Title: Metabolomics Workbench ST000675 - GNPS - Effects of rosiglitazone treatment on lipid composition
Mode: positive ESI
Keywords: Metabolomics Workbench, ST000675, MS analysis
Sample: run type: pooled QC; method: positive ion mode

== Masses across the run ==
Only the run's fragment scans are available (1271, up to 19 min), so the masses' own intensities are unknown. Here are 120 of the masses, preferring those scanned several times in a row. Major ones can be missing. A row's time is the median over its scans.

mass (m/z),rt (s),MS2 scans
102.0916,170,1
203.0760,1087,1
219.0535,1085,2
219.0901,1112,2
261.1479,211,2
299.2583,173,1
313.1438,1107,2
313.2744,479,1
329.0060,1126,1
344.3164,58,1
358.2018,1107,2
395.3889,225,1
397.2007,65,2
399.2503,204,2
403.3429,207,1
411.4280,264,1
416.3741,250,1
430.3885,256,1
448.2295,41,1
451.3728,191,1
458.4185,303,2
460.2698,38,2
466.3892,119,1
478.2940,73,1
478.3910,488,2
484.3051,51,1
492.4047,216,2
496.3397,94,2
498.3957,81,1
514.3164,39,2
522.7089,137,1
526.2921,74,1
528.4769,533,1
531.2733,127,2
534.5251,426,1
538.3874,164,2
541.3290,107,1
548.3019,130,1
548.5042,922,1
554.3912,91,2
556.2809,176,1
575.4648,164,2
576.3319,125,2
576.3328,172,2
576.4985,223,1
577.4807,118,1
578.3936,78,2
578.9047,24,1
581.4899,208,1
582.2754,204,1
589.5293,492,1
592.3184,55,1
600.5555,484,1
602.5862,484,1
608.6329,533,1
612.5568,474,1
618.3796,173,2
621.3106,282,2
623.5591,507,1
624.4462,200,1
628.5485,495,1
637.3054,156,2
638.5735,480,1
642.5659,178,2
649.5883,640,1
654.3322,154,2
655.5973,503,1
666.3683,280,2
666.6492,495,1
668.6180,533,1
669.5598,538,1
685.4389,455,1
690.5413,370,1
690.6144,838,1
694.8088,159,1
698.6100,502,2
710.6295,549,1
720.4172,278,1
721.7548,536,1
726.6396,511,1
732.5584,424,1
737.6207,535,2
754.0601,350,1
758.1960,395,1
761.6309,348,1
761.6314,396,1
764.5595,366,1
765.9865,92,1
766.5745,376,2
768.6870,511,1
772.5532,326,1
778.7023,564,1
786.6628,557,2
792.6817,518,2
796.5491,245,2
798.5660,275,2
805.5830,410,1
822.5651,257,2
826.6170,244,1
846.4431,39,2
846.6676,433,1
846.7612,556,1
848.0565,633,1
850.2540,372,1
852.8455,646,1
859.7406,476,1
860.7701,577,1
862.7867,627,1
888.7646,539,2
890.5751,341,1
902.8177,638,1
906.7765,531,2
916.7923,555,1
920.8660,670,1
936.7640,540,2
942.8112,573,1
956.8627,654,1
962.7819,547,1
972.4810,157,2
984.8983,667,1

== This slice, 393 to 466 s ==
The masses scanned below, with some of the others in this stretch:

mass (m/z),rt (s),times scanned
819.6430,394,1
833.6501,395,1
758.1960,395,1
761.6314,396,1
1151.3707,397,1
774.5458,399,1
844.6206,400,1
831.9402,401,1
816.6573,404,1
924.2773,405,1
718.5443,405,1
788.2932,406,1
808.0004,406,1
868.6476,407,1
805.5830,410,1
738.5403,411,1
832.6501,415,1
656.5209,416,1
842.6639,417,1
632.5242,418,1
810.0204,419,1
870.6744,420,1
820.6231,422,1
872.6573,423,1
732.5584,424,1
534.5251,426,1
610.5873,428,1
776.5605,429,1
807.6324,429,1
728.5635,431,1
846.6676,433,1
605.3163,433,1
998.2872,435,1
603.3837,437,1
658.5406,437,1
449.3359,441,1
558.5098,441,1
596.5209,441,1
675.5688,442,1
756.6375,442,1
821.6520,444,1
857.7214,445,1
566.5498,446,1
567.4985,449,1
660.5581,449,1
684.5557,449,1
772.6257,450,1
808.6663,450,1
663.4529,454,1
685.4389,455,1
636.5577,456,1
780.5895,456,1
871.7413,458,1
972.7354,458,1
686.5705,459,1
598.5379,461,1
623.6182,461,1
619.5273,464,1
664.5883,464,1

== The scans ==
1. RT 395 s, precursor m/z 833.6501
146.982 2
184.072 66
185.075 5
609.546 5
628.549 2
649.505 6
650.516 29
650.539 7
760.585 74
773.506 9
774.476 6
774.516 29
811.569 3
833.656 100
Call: Likely the lipid SM 44:6;O2 (C49H89N2O6P, [M+H]+). (p = 0.74).
Annotated peaks: m/z 184.072 C5H15NO4P+; m/z 649.505 C38H70N2O4P+; m/z 833.656 C49H90N2O6P+ precursor

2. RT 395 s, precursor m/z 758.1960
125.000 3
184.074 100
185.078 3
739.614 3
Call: Formula candidates: C26H41NNaO23+, score 0.08.

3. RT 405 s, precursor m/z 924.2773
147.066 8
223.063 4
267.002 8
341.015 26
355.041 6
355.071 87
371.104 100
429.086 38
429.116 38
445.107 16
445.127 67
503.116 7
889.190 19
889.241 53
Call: Likely siloxane background ion. (p = 0.95)

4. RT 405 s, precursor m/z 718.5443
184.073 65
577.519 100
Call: Composition C39H77NO8P+; not identified further. (p = 1.00). Likely class: Glycerophospholipids.
Annotated peaks: m/z 184.073 C5H15NO4P+; m/z 577.519 C37H69O4+

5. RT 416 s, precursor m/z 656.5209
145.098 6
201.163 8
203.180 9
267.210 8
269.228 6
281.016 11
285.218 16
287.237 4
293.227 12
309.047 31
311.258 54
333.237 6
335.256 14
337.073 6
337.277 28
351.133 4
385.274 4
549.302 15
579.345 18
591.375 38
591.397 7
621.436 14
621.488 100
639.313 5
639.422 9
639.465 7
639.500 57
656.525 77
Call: Composition C41H70NO5+; not identified further. (p = 1.00). Likely class: Glycerolipids.
Annotated peaks: m/z 201.163 C15H21+; m/z 203.180 C15H23+; m/z 267.210 C20H27+; m/z 269.228 C20H29+; m/z 287.237 C20H31O+; m/z 293.227 C22H29+; m/z 311.258 C19H35O3+; m/z 335.256 C21H35O3+; m/z 385.274 C25H37O3+; m/z 621.488 C41H65O4+ loss of H2O + NH3; m/z 639.500 C41H67O5+ loss of NH3; m/z 656.525 C41H70NO5+ precursor

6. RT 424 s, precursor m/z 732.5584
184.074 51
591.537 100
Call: Best ion formula, uncertain: C40H79NO8P+. (p = 0.72). Likely class: Glycerophospholipids.
Annotated peaks: m/z 184.074 C5H15NO4P+; m/z 591.537 C38H71O4+

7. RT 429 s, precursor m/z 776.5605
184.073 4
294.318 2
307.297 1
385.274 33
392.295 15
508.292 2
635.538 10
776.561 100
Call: Composition C45H79NO7P+; not identified further. (p = 1.00).
Annotated peaks: m/z 184.073 C5H15NO4P+; m/z 294.318 C20H40N+; m/z 776.561 C45H79NO7P+ precursor

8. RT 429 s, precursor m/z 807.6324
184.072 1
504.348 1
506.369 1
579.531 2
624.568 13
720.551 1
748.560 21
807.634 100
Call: Lipid SM 40:2;O2 (C45H89N2O6P, [M+Na]+); chains and positions are not fixed. (p = 0.98).
Annotated peaks: m/z 748.560 C42H80NNaO6P+ loss of C3H9N; m/z 807.634 C45H89N2NaO6P+ precursor

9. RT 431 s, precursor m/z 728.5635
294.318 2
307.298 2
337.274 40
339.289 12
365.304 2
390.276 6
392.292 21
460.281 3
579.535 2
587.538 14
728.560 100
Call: Lipid PE O-36:3 (C41H78NO7P, [M+H]+); chains and positions are not fixed. (p = 0.97).
Annotated peaks: m/z 337.274 C21H37O3+; m/z 339.289 C21H39O3+; m/z 390.276 C20H41NO4P+; m/z 392.292 C20H43NO4P+; m/z 460.281 C23H43NO6P+; m/z 579.535 C37H71O4+; m/z 587.538 C39H71O3+; m/z 728.560 C41H79NO7P+ precursor

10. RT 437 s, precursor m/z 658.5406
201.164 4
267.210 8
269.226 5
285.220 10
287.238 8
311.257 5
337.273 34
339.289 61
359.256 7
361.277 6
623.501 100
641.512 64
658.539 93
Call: Level 3: DG 38:6 | C41H68O5 | [M+NH4]+.
Annotated peaks: m/z 267.210 C20H27+; m/z 269.226 C20H29+; m/z 285.220 C20H29O+; m/z 287.238 C20H31O+; m/z 311.257 C19H35O3+; m/z 337.273 C21H37O3+; m/z 339.289 C21H39O3+; m/z 359.256 C23H35O3+; m/z 623.501 C41H67O4+ loss of H2O + NH3; m/z 641.512 C41H69O5+ loss of NH3; m/z 658.539 C41H72NO5+ precursor

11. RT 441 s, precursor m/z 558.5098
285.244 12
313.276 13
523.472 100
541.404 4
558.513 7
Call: Best ion formula, uncertain: C33H68NO5+.
Annotated peaks: m/z 285.244 C17H33O3+; m/z 313.276 C19H37O3+; m/z 523.472 C33H63O4+ loss of H2O + NH3; m/z 558.513 C33H68NO5+ precursor

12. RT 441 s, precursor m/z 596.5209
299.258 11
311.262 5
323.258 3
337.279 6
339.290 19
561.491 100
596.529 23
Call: Best ion formula, uncertain: C36H70NO5+.
Annotated peaks: m/z 299.258 C18H35O3+; m/z 339.290 C21H39O3+; m/z 561.491 C36H65O4+ loss of H2O + NH3; m/z 596.529 C36H70NO5+ precursor

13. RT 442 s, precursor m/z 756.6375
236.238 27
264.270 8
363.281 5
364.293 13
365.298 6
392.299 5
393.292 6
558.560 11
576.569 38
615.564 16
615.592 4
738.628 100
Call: Likely formula C44H85NO8 ([M+H]+, ion C44H86NO8+). (p = 0.96).
Annotated peaks: m/z 236.238 C16H30N+; m/z 264.270 C18H34N+; m/z 558.560 C38H72NO+; m/z 576.569 C38H74NO2+; m/z 615.592 C38H79O5+; m/z 738.628 C44H84NO7+ loss of H2O

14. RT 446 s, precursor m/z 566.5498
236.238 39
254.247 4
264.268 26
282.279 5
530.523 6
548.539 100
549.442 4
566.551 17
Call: Tentatively the lipid Cer 36:1;O2 (C36H71NO3, [M+H]+). (p = 0.64).
Annotated peaks: m/z 236.238 C16H30N+; m/z 254.247 C16H32NO+; m/z 264.268 C18H34N+; m/z 282.279 C18H36NO+; m/z 548.539 C36H70NO2+ loss of H2O; m/z 566.551 C36H72NO3+ precursor

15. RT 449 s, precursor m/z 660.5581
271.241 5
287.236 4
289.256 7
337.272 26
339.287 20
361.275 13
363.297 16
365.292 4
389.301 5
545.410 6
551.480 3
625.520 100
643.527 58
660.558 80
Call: Likely formula C41H70O5 ([M+NH4]+, ion C41H74NO5+). (p = 0.99).
Annotated peaks: m/z 271.241 C20H31+; m/z 337.272 C21H37O3+; m/z 361.275 C23H37O3+; m/z 625.520 C41H69O4+ loss of H2O + NH3; m/z 643.527 C41H71O5+ loss of NH3; m/z 660.558 C41H74NO5+ precursor

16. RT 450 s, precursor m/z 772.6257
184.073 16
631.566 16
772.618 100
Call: Likely formula C44H86NO7P ([M+H]+, ion C44H87NO7P+). (p = 0.96). Likely class: Glycerophospholipids.
Annotated peaks: m/z 184.073 C5H15NO4P+; m/z 631.566 C41H75O4+; m/z 772.618 C44H87NO7P+ precursor

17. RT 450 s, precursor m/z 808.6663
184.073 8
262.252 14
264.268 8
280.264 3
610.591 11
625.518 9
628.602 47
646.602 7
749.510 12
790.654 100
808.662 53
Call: Likely formula C48H89NO8 ([M+H]+, ion C48H90NO8+). (p = 0.96).
Annotated peaks: m/z 262.252 C18H32N+; m/z 264.268 C18H34N+; m/z 610.591 C42H76NO+; m/z 628.602 C42H78NO2+; m/z 646.602 C38H80NO6+; m/z 790.654 C48H88NO7+ loss of H2O; m/z 808.662 C48H90NO8+ precursor

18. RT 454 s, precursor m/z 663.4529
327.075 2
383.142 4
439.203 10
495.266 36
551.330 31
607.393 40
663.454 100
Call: Tris(2,4-di-tert-butylphenyl)phosphate, C42H63O4P, [M+H]+, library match (level 2). SMILES C(C)(C)(C)c1ccc(OP(=O)(Oc2ccc(C(C)(C)C)cc2C(C)(C)C)Oc2ccc(C(C)(C)C)cc2C(C)(C)C)c(C(C)(C)C)c1.
Annotated peaks: m/z 383.142 C22H24O4P+; m/z 439.203 C26H32O4P+; m/z 495.266 C30H40O4P+; m/z 551.330 C34H48O4P+; m/z 607.393 C38H56O4P+ loss of C4H8; m/z 663.454 C42H64O4P+ precursor

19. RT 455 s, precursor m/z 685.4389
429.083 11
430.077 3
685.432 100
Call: Comes out with scan 18, and together they fit one molecule, C42H63O4P, as [M+H]+ there and [M+Na]+ here. So this ion is probably C42H63NaO4P+.

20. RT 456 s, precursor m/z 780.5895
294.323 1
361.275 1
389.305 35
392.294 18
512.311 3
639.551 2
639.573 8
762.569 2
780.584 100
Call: [M+H]+ of C45H82NO7P. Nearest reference: PE O-40:5; the fit is partial.
Annotated peaks: m/z 389.305 C25H41O3+; m/z 512.311 C27H47NO6P+; m/z 780.584 C45H83NO7P+ precursor

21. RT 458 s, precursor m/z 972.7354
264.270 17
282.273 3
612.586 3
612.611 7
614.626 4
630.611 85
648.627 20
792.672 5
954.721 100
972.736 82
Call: C54H101NO13, seen as [M+H]+: Hex2Cer 18:1;O2/24:1.
Annotated peaks: m/z 264.270 C18H34N+; m/z 612.611 C42H78NO+; m/z 954.721 C54H100NO12+ loss of H2O; m/z 972.736 C54H102NO13+ precursor

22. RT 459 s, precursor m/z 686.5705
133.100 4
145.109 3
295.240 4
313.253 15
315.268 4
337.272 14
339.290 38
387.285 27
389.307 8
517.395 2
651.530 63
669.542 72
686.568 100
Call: Likely formula C43H72O5 ([M+NH4]+, ion C43H76NO5+). (p = 0.98). Likely class: Glycerolipids.
Annotated peaks: m/z 313.253 C22H33O+; m/z 315.268 C22H35O+; m/z 337.272 C21H37O3+; m/z 339.290 C21H39O3+; m/z 389.307 C25H41O3+; m/z 669.542 C43H73O5+ loss of NH3; m/z 686.568 C43H76NO5+ precursor

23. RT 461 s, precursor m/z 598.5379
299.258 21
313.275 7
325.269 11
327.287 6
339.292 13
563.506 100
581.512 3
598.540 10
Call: Level 3: DG 15:0_18:1 | C36H68O5 | [M+NH4]+.
Annotated peaks: m/z 299.258 C18H35O3+; m/z 313.275 C19H37O3+; m/z 339.292 C21H39O3+; m/z 563.506 C36H67O4+ loss of H2O + NH3; m/z 598.540 C36H72NO5+ precursor

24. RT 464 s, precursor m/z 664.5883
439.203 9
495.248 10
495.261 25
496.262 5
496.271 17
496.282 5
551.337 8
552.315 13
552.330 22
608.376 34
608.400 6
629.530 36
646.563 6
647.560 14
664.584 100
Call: Best ion formula, uncertain: C41H78NO5+. This scan alone may not settle the call.

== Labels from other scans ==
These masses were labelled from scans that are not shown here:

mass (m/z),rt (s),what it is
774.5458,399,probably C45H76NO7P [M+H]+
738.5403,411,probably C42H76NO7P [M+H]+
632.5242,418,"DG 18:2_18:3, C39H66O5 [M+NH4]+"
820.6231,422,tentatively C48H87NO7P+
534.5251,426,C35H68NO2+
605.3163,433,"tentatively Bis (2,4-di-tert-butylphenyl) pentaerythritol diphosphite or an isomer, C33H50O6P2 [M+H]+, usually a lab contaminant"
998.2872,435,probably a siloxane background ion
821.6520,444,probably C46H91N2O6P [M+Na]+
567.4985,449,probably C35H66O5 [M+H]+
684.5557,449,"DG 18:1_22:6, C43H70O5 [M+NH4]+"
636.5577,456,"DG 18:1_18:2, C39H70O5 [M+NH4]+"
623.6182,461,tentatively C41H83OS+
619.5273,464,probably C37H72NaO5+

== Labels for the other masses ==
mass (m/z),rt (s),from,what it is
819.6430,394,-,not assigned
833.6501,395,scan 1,"likely SM 44:6;O2, C49H89N2O6P [M+H]+"
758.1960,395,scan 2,not assigned
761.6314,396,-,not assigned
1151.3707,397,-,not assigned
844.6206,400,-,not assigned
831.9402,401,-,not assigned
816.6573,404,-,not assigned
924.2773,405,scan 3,probably a siloxane background ion
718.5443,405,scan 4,C39H77NO8P+
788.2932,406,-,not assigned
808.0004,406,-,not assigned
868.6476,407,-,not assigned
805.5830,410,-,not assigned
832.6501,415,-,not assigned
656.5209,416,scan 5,C41H70NO5+
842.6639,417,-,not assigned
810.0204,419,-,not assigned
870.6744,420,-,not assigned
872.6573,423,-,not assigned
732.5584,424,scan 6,tentatively C40H79NO8P+
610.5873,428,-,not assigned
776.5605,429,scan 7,C45H79NO7P+
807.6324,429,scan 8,"SM 40:2;O2, C45H89N2O6P [M+Na]+"
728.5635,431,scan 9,"PE O-36:3, C41H78NO7P [M+H]+"
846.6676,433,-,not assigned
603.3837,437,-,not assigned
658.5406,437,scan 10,"DG 38:6, C41H68O5 [M+NH4]+"
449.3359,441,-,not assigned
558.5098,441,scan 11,tentatively C33H68NO5+
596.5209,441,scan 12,tentatively C36H70NO5+
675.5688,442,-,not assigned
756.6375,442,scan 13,probably C44H85NO8 [M+H]+
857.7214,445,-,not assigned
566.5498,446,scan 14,"tentatively Cer 36:1;O2, C36H71NO3 [M+H]+"
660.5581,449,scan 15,probably C41H70O5 [M+NH4]+
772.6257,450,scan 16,probably C44H86NO7P [M+H]+
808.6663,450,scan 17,probably C48H89NO8 [M+H]+
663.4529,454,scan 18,"putatively Tris(2,4-di-tert-butylphenyl)phosphate, C42H63O4P [M+H]+, usually a lab contaminant"
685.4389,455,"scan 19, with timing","probably [M+Na]+ of the molecule that gives 663.4529 (putatively Tris(2,4-di-tert-butylphenyl)phosphate), usually a lab contaminant"
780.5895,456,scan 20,"tentatively PE O-40:5 or an isomer, C45H82NO7P [M+H]+"
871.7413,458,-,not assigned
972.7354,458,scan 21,"putatively Hex2Cer 18:1;O2/24:1, C54H101NO13 [M+H]+"
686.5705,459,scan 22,probably C43H72O5 [M+NH4]+
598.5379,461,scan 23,"DG 15:0_18:1, C36H68O5 [M+NH4]+"
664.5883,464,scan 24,tentatively C41H78NO5+

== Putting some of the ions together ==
- At 454 s, 2 masses probably come from one molecule, putatively Tris(2,4-di-tert-butylphenyl)phosphate (C42H63O4P), usually a lab contaminant: 663.4529 [M+H]+ and 685.4389 [M+Na]+.